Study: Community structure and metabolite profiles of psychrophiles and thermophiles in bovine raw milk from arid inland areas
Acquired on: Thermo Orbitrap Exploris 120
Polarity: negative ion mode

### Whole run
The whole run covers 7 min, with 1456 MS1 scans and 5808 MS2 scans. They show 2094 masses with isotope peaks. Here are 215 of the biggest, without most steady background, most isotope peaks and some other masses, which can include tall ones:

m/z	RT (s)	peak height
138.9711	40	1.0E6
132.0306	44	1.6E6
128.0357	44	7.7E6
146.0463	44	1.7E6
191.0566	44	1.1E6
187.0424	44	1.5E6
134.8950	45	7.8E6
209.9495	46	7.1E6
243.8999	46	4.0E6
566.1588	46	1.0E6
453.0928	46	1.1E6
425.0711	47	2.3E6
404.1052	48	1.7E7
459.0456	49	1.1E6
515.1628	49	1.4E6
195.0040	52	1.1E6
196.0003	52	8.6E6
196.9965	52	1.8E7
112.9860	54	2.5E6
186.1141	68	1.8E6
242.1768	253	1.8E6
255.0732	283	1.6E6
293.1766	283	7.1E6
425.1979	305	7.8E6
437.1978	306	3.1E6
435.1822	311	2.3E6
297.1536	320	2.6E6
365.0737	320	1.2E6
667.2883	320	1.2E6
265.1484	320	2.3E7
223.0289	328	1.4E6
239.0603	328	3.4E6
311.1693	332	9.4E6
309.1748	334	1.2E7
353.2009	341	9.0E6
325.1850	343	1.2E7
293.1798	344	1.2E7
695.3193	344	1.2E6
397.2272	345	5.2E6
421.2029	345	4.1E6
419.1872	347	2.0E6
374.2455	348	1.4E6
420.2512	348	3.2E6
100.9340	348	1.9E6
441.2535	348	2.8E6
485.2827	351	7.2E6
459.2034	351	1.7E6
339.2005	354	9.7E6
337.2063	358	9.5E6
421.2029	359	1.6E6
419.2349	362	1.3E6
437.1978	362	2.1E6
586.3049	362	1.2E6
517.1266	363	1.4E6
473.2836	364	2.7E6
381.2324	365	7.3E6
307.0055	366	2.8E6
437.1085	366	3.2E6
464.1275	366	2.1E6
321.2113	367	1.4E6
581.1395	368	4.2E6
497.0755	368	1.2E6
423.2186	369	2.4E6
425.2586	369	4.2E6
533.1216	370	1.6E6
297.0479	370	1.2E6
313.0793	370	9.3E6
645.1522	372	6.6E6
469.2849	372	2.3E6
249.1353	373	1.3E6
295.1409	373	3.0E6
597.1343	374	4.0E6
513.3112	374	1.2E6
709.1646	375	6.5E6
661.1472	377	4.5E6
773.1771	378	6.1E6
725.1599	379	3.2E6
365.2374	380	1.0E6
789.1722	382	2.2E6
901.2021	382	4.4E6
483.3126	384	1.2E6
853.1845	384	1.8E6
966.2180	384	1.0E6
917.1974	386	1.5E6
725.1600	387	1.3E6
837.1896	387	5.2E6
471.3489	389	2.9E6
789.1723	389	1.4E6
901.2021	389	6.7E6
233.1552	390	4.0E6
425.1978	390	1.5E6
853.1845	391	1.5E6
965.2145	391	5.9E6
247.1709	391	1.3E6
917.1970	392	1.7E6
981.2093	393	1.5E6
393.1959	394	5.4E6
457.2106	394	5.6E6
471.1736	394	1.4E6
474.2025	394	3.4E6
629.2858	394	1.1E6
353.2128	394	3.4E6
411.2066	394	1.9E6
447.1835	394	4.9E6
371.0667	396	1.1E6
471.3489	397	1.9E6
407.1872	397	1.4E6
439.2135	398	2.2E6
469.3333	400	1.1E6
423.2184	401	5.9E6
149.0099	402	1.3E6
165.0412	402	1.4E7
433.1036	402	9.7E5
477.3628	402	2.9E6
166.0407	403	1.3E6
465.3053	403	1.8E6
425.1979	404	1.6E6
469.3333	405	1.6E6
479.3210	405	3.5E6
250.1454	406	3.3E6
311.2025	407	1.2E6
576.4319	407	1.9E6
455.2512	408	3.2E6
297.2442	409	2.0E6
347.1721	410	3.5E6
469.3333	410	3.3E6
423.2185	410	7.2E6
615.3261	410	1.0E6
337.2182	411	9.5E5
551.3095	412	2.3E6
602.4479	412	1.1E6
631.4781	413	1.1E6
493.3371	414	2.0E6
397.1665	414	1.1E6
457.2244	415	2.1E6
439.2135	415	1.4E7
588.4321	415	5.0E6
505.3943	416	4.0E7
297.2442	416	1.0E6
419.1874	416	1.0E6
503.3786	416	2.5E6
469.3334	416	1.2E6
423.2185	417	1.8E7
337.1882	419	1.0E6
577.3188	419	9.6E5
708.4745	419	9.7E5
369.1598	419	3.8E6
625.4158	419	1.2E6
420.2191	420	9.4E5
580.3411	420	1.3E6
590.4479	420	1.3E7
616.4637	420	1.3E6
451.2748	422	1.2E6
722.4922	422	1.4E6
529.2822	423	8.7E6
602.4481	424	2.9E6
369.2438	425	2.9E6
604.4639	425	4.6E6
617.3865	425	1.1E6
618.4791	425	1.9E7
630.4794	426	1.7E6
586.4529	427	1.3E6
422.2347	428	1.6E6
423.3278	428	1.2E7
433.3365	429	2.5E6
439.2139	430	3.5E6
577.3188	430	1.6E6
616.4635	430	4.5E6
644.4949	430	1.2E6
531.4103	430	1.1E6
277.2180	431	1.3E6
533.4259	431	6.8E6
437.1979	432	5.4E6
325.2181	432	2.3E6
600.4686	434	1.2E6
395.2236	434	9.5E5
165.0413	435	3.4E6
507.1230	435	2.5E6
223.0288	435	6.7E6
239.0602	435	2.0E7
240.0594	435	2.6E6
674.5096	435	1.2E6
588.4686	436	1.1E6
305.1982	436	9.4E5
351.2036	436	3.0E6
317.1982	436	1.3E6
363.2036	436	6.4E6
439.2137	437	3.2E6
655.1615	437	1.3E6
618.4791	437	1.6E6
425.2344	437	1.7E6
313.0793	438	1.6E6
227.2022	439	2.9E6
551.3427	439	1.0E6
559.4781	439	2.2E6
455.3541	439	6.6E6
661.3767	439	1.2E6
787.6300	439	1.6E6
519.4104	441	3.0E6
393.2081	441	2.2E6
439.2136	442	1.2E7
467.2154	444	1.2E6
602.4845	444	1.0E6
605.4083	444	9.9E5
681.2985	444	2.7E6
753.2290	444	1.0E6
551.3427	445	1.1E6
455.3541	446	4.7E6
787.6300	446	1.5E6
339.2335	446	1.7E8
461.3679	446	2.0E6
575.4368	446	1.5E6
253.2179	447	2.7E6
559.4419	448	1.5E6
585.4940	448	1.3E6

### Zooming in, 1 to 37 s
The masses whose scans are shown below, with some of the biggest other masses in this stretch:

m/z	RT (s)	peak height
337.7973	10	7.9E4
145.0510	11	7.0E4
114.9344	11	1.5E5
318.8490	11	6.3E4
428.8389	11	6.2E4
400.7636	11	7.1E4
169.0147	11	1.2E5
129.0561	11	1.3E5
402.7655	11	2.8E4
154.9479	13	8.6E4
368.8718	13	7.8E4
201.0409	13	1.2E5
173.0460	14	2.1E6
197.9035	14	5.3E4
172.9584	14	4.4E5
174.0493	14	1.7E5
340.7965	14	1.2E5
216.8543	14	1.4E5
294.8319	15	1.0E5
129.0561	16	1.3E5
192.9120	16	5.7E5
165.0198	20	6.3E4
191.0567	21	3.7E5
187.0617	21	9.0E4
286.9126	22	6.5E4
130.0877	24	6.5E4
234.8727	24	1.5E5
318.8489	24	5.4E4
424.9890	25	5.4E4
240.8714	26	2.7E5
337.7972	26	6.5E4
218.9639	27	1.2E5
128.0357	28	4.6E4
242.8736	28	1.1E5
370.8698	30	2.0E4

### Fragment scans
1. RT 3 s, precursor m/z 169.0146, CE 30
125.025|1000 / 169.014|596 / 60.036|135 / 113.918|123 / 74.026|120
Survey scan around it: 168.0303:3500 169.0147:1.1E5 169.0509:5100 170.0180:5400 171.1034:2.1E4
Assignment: Ion C7H5O5-, likely [M-H]- of C7H6O5; structure open.
Possible structures for C7H6O5 [M-H]- (probability):
Phloroglucinol carboxylic acid, O=C(O)c1c(O)cc(O)cc1O, p=0.35
Gallic acid, O=C(O)c1cc(O)c(O)c(O)c1, p=0.10
2-methyl-4,6-dioxopyran-3-carboxylic acid, CC1=C(C(=O)O)C(=O)CC(=O)O1, p=0.03
something else, p=0.52
Annotated peaks:
125.025 C6H5O3- (CO2 lost)
169.014 precursor

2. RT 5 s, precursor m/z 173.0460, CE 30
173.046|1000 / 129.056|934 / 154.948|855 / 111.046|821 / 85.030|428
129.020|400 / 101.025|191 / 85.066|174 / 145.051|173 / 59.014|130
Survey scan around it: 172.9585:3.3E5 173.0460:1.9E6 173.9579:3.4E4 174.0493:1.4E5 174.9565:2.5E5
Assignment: Ion C7H9O5-, likely [M-H]- of C7H10O5; structure open.
Possible structures for C7H10O5 [M-H]- (probability):
2-Oxoheptanedioic acid, O=C(O)CCCCC(=O)C(=O)O, p=0.30
C=C(C(=O)O)C(O)CCC(=O)O (in silico), p=0.05
2-(2-oxoethyl)pentanedioic acid, O=CCC(CCC(=O)O)C(=O)O, p=0.04
O=C(O)CCC1OC(=O)CC1O (in silico), p=0.03
something else, p=0.58
Annotated peaks:
59.014 C2H3O2- (C5H6O3 lost)
85.030 C4H5O2- (C3H4O3 lost)
85.066 C5H9O- (C2O4 lost)
101.025 C4H5O3- (C3H4O2 lost)
111.046 C6H7O2- (CH2O3 lost)
129.020 C5H5O4- (C2H4O lost)
129.056 C6H9O3- (CO2 lost)
145.051 C6H9O4- (CO lost)
173.046 precursor

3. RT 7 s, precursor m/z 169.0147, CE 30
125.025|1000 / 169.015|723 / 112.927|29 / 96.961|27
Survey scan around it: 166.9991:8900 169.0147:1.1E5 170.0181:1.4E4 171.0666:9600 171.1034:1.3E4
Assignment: Ion formula C7H5O5-; adduct and structure open.
Annotated peaks:
125.025 C6H5O3- (CO2 lost)
169.015 precursor

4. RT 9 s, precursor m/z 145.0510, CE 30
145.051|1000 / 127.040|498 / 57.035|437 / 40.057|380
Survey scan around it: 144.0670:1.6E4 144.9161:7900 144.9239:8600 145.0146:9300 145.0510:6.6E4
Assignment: Ion formula C6H9O4-; adduct and structure open.
Annotated peaks:
57.035 C3H5O- (C3H4O3 lost)
127.040 C6H7O3- (H2O lost)
145.051 precursor

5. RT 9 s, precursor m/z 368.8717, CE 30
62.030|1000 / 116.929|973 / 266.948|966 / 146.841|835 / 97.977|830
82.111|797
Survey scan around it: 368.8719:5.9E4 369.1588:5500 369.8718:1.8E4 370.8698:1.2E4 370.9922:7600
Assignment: Likely inorganic or metal-containing ion.

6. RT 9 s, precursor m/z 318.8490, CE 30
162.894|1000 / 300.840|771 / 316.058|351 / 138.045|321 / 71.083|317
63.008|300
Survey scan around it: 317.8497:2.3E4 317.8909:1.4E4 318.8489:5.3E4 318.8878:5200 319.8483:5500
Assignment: Likely inorganic or metal-containing ion. This scan alone may not settle the call.

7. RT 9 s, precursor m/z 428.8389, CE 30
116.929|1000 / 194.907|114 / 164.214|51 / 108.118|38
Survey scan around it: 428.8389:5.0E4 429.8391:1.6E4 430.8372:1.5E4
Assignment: Likely inorganic or metal-containing ion.

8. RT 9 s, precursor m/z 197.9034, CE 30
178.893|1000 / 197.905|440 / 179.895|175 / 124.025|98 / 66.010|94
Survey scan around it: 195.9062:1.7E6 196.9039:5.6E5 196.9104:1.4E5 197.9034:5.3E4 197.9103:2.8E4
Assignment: Likely inorganic or metal-containing ion.

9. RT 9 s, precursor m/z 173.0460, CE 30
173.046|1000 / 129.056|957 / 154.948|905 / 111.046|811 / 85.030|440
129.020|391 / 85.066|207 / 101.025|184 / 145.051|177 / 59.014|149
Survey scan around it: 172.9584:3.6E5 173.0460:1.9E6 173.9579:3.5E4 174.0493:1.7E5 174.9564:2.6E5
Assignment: Ion C7H9O5-, likely [M-H]- of C7H10O5; structure open.
Possible structures for C7H10O5 [M-H]- (probability):
2-Oxoheptanedioic acid, O=C(O)CCCCC(=O)C(=O)O, p=0.30
C=C(C(=O)O)C(O)CCC(=O)O (in silico), p=0.05
2-(2-oxoethyl)pentanedioic acid, O=CCC(CCC(=O)O)C(=O)O, p=0.04
O=C(O)CCC1OC(=O)CC1O (in silico), p=0.03
something else, p=0.58
Annotated peaks:
59.014 C2H3O2- (C5H6O3 lost)
85.030 C4H5O2- (C3H4O3 lost)
85.066 C5H9O- (C2O4 lost)
101.025 C4H5O3- (C3H4O2 lost)
111.046 C6H7O2- (CH2O3 lost)
129.020 C5H5O4- (C2H4O lost)
129.056 C6H9O3- (CO2 lost)
145.051 C6H9O4- (CO lost)
173.046 precursor

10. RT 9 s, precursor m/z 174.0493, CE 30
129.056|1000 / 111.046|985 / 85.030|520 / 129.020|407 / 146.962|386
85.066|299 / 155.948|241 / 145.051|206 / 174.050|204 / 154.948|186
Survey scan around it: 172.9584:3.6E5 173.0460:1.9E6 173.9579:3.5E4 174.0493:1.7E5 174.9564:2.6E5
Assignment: Ion C7H9O5-, likely [M-H]- of C7H10O5; structure open. What was isolated is the M+1 isotope of that ion.

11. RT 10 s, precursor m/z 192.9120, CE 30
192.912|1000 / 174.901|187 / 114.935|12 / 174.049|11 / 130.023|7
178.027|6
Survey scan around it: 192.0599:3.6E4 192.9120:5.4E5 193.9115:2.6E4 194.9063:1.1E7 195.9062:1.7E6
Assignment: Likely inorganic or metal-containing ion.

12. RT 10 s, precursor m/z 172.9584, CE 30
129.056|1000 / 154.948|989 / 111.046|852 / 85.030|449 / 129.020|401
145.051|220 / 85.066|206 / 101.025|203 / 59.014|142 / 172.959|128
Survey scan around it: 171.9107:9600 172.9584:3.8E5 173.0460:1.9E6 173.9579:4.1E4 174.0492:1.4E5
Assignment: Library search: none. Formula: undetermined. Precursor loses H2O to 154.948. The spectrum may be mixed.

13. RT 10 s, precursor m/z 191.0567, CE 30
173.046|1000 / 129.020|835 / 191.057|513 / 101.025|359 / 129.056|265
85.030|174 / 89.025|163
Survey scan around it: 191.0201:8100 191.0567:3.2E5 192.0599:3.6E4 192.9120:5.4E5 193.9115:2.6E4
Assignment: Ion formula C7H11O6-; adduct and structure open.
Annotated peaks:
85.030 C4H5O2- (C3H6O4 lost)
89.025 C3H5O3- (C4H6O3 lost)
101.025 C4H5O3- (C3H6O3 lost)
129.020 C5H5O4- (C2H6O2 lost)
129.056 C6H9O3- (CH2O3 lost)
173.046 C7H9O5- (H2O lost)
191.057 precursor

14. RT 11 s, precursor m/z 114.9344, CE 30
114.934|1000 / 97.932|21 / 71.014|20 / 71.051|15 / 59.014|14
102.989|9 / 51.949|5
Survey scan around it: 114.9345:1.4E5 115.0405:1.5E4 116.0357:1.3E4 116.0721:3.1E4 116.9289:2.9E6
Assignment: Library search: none. Formula: undetermined.

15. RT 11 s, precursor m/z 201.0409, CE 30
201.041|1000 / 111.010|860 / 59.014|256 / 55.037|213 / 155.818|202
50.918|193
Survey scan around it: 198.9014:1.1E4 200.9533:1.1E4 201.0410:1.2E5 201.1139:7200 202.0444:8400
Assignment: Ion formula C8H9O6-; adduct and structure open.
Possible structures for C8H10O6 [M-H]- (probability):
[5-(2-hydroxyethyl)-2-oxo-1,3-dioxol-4-yl]methyl acetate, CC(=O)OCc1oc(=O)oc1CCO, p=0.28
2-(1,2-dihydroxypropyl)-1,3-dioxepine-4,7-dione, CC(O)C(O)C1OC(=O)C=CC(=O)O1, p=0.12
2-[2-(2-ethoxy-2-oxoethyl)-3-oxooxiran-2-yl]acetic acid, CCOC(=O)CC1(CC(=O)O)OC1=O, p=0.10
something else, p=0.50
Annotated peaks:
59.014 C2H3O2- (C6H6O4 lost)
111.010 C5H3O3- (C3H6O3 lost)
201.041 precursor

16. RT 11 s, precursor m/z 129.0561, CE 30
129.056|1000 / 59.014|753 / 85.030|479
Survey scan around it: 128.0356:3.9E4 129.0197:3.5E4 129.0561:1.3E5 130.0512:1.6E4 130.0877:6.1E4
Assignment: Ion formula C6H9O3-; adduct and structure open.
Annotated peaks:
59.014 C2H3O2- (C4H6O lost)
85.030 C4H5O2- (C2H4O lost)
129.056 precursor

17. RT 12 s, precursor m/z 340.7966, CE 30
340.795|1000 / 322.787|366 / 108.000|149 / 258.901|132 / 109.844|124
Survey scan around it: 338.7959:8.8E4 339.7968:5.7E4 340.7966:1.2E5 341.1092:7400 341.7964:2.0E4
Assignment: Likely inorganic or metal-containing ion.

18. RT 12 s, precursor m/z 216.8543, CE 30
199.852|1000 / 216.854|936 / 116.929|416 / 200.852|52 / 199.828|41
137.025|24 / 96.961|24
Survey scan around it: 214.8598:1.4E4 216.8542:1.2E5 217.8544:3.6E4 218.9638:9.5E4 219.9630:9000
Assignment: Likely inorganic or metal-containing ion.

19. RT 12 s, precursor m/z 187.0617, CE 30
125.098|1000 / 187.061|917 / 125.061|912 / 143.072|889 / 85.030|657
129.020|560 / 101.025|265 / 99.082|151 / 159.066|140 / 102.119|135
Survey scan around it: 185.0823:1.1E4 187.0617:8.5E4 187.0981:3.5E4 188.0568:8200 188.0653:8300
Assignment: Ion C8H11O5-, likely [M-H]- of C8H12O5; structure open.
Possible structures for C8H12O5 [M-H]- (probability):
5-ethyl-5-hydroxy-2,2-dimethyl-1,3-dioxane-4,6-dione, CCC1(O)C(=O)OC(C)(C)OC1=O, p=0.17
3-(2,2-dimethyl-5-oxo-1,3-dioxolan-4-yl)propanoic acid, CC1(C)OC(=O)C(CCC(=O)O)O1, p=0.11
something else, p=0.72
Annotated peaks:
85.030 C4H5O2- (C4H6O3 lost)
99.082 C6H11O- (C2O4 lost)
101.025 C4H5O3- (C4H6O2 lost)
125.061 C7H9O2- (CH2O3 lost)
129.020 C5H5O4- (C3H6O lost)
143.072 C7H11O3- (CO2 lost)
159.066 C7H11O4- (CO lost)
187.061 precursor

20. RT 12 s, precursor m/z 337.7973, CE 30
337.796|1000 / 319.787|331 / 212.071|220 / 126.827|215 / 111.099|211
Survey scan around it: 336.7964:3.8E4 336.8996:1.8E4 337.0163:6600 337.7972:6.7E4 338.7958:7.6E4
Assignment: Likely inorganic or metal-containing ion. This scan alone may not settle the call.

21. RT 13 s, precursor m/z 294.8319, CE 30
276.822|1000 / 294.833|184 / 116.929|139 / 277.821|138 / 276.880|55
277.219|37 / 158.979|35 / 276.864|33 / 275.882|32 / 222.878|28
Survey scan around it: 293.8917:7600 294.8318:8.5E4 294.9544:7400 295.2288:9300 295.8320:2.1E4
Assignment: Likely inorganic or metal-containing ion.

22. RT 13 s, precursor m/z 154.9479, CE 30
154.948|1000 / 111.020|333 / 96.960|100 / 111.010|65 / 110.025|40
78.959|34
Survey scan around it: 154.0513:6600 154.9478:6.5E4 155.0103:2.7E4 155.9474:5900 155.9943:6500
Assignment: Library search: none. Formula: undetermined.

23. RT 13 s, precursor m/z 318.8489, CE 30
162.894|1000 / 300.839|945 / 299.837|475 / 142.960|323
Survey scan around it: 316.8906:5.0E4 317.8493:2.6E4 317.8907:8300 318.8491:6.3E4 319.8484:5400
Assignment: Likely inorganic or metal-containing ion.

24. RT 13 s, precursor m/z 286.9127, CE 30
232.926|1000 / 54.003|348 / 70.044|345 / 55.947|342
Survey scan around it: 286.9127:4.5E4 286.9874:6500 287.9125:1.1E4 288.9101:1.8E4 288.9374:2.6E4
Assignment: Likely inorganic or metal-containing ion. This scan alone may not settle the call.

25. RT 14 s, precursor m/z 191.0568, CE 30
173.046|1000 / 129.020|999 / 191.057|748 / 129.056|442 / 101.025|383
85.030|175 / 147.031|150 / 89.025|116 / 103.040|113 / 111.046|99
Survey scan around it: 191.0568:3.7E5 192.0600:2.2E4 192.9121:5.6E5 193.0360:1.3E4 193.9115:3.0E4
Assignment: Ion formula C7H11O6-; adduct and structure open.
Annotated peaks:
85.030 C4H5O2- (C3H6O4 lost)
89.025 C3H5O3- (C4H6O3 lost)
101.025 C4H5O3- (C3H6O3 lost)
103.040 C4H7O3- (C3H4O3 lost)
111.046 C6H7O2- (CH4O4 lost)
129.020 C5H5O4- (C2H6O2 lost)
129.056 C6H9O3- (CH2O3 lost)
147.031 C5H7O5- (C2H4O lost)
173.046 C7H9O5- (H2O lost)
191.057 precursor

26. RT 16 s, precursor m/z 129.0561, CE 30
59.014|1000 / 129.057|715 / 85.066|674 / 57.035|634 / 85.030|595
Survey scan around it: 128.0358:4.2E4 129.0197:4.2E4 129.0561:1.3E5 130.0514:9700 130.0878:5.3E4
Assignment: Ion formula C6H9O3-; adduct and structure open.
Annotated peaks:
57.035 C3H5O- (C3H4O2 lost)
59.014 C2H3O2- (C4H6O lost)
85.030 C4H5O2- (C2H4O lost)
85.066 C5H9O- (CO2 lost)
129.057 precursor

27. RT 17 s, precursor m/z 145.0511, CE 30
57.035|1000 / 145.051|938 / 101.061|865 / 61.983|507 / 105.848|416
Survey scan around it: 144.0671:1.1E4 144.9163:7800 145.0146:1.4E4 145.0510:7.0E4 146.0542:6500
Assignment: Ion formula C6H9O4-; adduct and structure open.
Annotated peaks:
57.035 C3H5O- (C3H4O3 lost)
101.061 C5H9O2- (CO2 lost)
145.051 precursor

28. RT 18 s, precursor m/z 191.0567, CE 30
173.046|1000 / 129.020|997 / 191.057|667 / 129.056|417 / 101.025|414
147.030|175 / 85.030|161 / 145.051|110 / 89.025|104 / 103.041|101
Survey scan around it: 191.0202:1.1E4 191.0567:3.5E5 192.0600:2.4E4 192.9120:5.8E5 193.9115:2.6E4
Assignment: Ion formula C7H11O6-; adduct and structure open.
Annotated peaks:
85.030 C4H5O2- (C3H6O4 lost)
89.025 C3H5O3- (C4H6O3 lost)
101.025 C4H5O3- (C3H6O3 lost)
103.041 C4H7O3- (C3H4O3 lost)
129.020 C5H5O4- (C2H6O2 lost)
129.056 C6H9O3- (CH2O3 lost)
145.051 C6H9O4- (CH2O2 lost)
147.030 C5H7O5- (C2H4O lost)
173.046 C7H9O5- (H2O lost)
191.057 precursor

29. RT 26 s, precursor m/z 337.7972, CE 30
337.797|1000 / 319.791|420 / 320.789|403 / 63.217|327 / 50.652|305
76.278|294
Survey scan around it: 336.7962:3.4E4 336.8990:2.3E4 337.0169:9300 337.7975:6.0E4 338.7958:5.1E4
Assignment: Likely inorganic or metal-containing ion. This scan alone may not settle the call.

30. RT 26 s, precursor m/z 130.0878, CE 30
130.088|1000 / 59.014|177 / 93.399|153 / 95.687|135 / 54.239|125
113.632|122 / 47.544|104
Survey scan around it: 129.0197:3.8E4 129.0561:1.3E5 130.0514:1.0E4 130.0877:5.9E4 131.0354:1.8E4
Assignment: Ion formula C6H12NO2-; adduct and structure open. This scan alone may not settle the call.

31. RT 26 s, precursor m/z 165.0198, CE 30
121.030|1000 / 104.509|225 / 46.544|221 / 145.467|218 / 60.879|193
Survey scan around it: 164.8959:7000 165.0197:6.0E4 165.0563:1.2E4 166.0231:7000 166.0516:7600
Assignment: Ion C8H5O4-, likely [M-H]- of C8H6O4; structure open. This scan alone may not settle the call.
Annotated peaks:
121.030 C7H5O2- (CO2 lost)

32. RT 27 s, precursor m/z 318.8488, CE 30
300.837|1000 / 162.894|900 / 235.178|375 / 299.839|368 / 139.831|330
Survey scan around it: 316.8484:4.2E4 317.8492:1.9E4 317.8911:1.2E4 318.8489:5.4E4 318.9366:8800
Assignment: Likely inorganic or metal-containing ion.

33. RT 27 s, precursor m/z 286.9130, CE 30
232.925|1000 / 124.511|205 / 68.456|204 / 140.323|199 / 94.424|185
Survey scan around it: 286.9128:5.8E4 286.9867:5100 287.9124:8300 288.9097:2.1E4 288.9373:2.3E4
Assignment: Likely inorganic or metal-containing ion. This scan alone may not settle the call.

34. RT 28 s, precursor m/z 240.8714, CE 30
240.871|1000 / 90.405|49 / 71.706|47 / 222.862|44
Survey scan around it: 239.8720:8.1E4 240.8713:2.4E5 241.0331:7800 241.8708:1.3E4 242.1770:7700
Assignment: Likely inorganic or metal-containing ion. This scan alone may not settle the call.

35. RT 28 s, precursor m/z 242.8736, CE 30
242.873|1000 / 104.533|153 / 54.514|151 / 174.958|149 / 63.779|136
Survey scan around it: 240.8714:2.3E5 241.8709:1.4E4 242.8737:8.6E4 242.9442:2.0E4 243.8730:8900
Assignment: Likely inorganic or metal-containing ion. This scan alone may not settle the call.

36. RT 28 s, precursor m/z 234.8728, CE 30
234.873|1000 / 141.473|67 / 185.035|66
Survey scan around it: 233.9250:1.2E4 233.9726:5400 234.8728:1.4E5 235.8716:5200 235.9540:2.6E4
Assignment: Likely inorganic or metal-containing ion. This scan alone may not settle the call.

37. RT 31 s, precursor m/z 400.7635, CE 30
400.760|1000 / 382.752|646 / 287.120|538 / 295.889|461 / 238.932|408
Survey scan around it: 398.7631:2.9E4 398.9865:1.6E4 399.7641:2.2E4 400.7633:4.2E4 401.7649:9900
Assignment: Likely inorganic or metal-containing ion.

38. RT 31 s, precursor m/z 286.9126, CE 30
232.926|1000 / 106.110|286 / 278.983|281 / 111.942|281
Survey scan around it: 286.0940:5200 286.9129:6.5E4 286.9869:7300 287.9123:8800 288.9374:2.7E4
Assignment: Likely inorganic or metal-containing ion.

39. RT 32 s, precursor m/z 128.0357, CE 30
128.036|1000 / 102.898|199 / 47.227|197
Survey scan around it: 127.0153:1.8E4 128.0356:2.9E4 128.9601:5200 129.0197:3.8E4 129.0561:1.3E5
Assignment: Ion formula C5H6NO3-; adduct and structure open. This scan alone may not settle the call.

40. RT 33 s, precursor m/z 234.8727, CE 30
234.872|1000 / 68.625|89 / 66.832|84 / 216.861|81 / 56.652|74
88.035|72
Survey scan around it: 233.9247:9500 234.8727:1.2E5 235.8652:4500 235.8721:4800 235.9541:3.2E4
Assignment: Likely inorganic or metal-containing ion. This scan alone may not settle the call.

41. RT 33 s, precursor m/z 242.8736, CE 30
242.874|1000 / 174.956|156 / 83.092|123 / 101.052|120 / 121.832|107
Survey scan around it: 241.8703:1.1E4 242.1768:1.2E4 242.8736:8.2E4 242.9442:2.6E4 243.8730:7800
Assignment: Likely inorganic or metal-containing ion. This scan alone may not settle the call.

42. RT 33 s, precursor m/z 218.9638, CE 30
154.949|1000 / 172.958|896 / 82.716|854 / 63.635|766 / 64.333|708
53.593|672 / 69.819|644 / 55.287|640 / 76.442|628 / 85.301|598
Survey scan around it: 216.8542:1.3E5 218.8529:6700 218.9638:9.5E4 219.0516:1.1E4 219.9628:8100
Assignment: Likely inorganic or metal-containing ion. This scan alone may not settle the call.

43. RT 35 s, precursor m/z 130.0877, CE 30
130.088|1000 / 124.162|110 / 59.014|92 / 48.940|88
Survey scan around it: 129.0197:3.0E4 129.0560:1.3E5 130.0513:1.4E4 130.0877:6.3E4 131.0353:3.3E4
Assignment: Ion C6H12NO2-, likely [M-H]- of C6H13NO2; structure open.

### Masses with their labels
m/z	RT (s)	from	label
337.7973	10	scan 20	probably an inorganic or metal-containing ion
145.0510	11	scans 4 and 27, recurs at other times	C6H9O4- (perhaps background, or a peak's tail)
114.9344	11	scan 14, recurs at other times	unlabelled (perhaps background, or a peak's tail)
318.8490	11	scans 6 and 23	probably an inorganic or metal-containing ion
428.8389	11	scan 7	probably an inorganic or metal-containing ion
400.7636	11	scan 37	probably an inorganic or metal-containing ion
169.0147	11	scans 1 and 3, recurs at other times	probably C7H6O5 [M-H]- (perhaps background, or a peak's tail)
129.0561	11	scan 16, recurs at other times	C6H9O3- (perhaps background, or a peak's tail)
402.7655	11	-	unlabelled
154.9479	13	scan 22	unlabelled
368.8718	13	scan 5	probably an inorganic or metal-containing ion
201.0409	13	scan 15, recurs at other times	C8H9O6- (perhaps background, or a peak's tail)
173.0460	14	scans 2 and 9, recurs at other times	probably C7H10O5 [M-H]- (perhaps background, or a peak's tail)
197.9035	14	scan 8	probably an inorganic or metal-containing ion
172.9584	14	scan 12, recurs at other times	unlabelled (perhaps background, or a peak's tail)
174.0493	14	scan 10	perhaps an isotope peak of C7H9O5-
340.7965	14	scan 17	probably an inorganic or metal-containing ion
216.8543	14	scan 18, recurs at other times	probably an inorganic or metal-containing ion (perhaps background, or a peak's tail)
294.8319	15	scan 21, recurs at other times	probably an inorganic or metal-containing ion (perhaps background, or a peak's tail)
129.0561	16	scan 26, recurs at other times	C6H9O3- (perhaps background, or a peak's tail)
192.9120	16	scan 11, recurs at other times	probably an inorganic or metal-containing ion (perhaps background, or a peak's tail)
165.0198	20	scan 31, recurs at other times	probably C8H6O4 [M-H]- (perhaps background, or a peak's tail)
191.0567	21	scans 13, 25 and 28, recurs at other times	C7H11O6- (perhaps background, or a peak's tail)
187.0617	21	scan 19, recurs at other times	probably C8H12O5 [M-H]- (perhaps background, or a peak's tail)
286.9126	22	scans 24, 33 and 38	probably an inorganic or metal-containing ion
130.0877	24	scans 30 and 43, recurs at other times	probably C6H13NO2 [M-H]- (perhaps background, or a peak's tail)
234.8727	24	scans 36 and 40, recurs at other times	probably an inorganic or metal-containing ion (perhaps background, or a peak's tail)
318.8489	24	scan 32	probably an inorganic or metal-containing ion
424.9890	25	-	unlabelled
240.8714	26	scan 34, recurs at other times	probably an inorganic or metal-containing ion (perhaps background, or a peak's tail)
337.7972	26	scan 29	probably an inorganic or metal-containing ion
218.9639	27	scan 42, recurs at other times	probably an inorganic or metal-containing ion (perhaps background, or a peak's tail)
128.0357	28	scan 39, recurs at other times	probably C5H6NO3- (perhaps background, or a peak's tail)
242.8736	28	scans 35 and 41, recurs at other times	probably an inorganic or metal-containing ion (perhaps background, or a peak's tail)
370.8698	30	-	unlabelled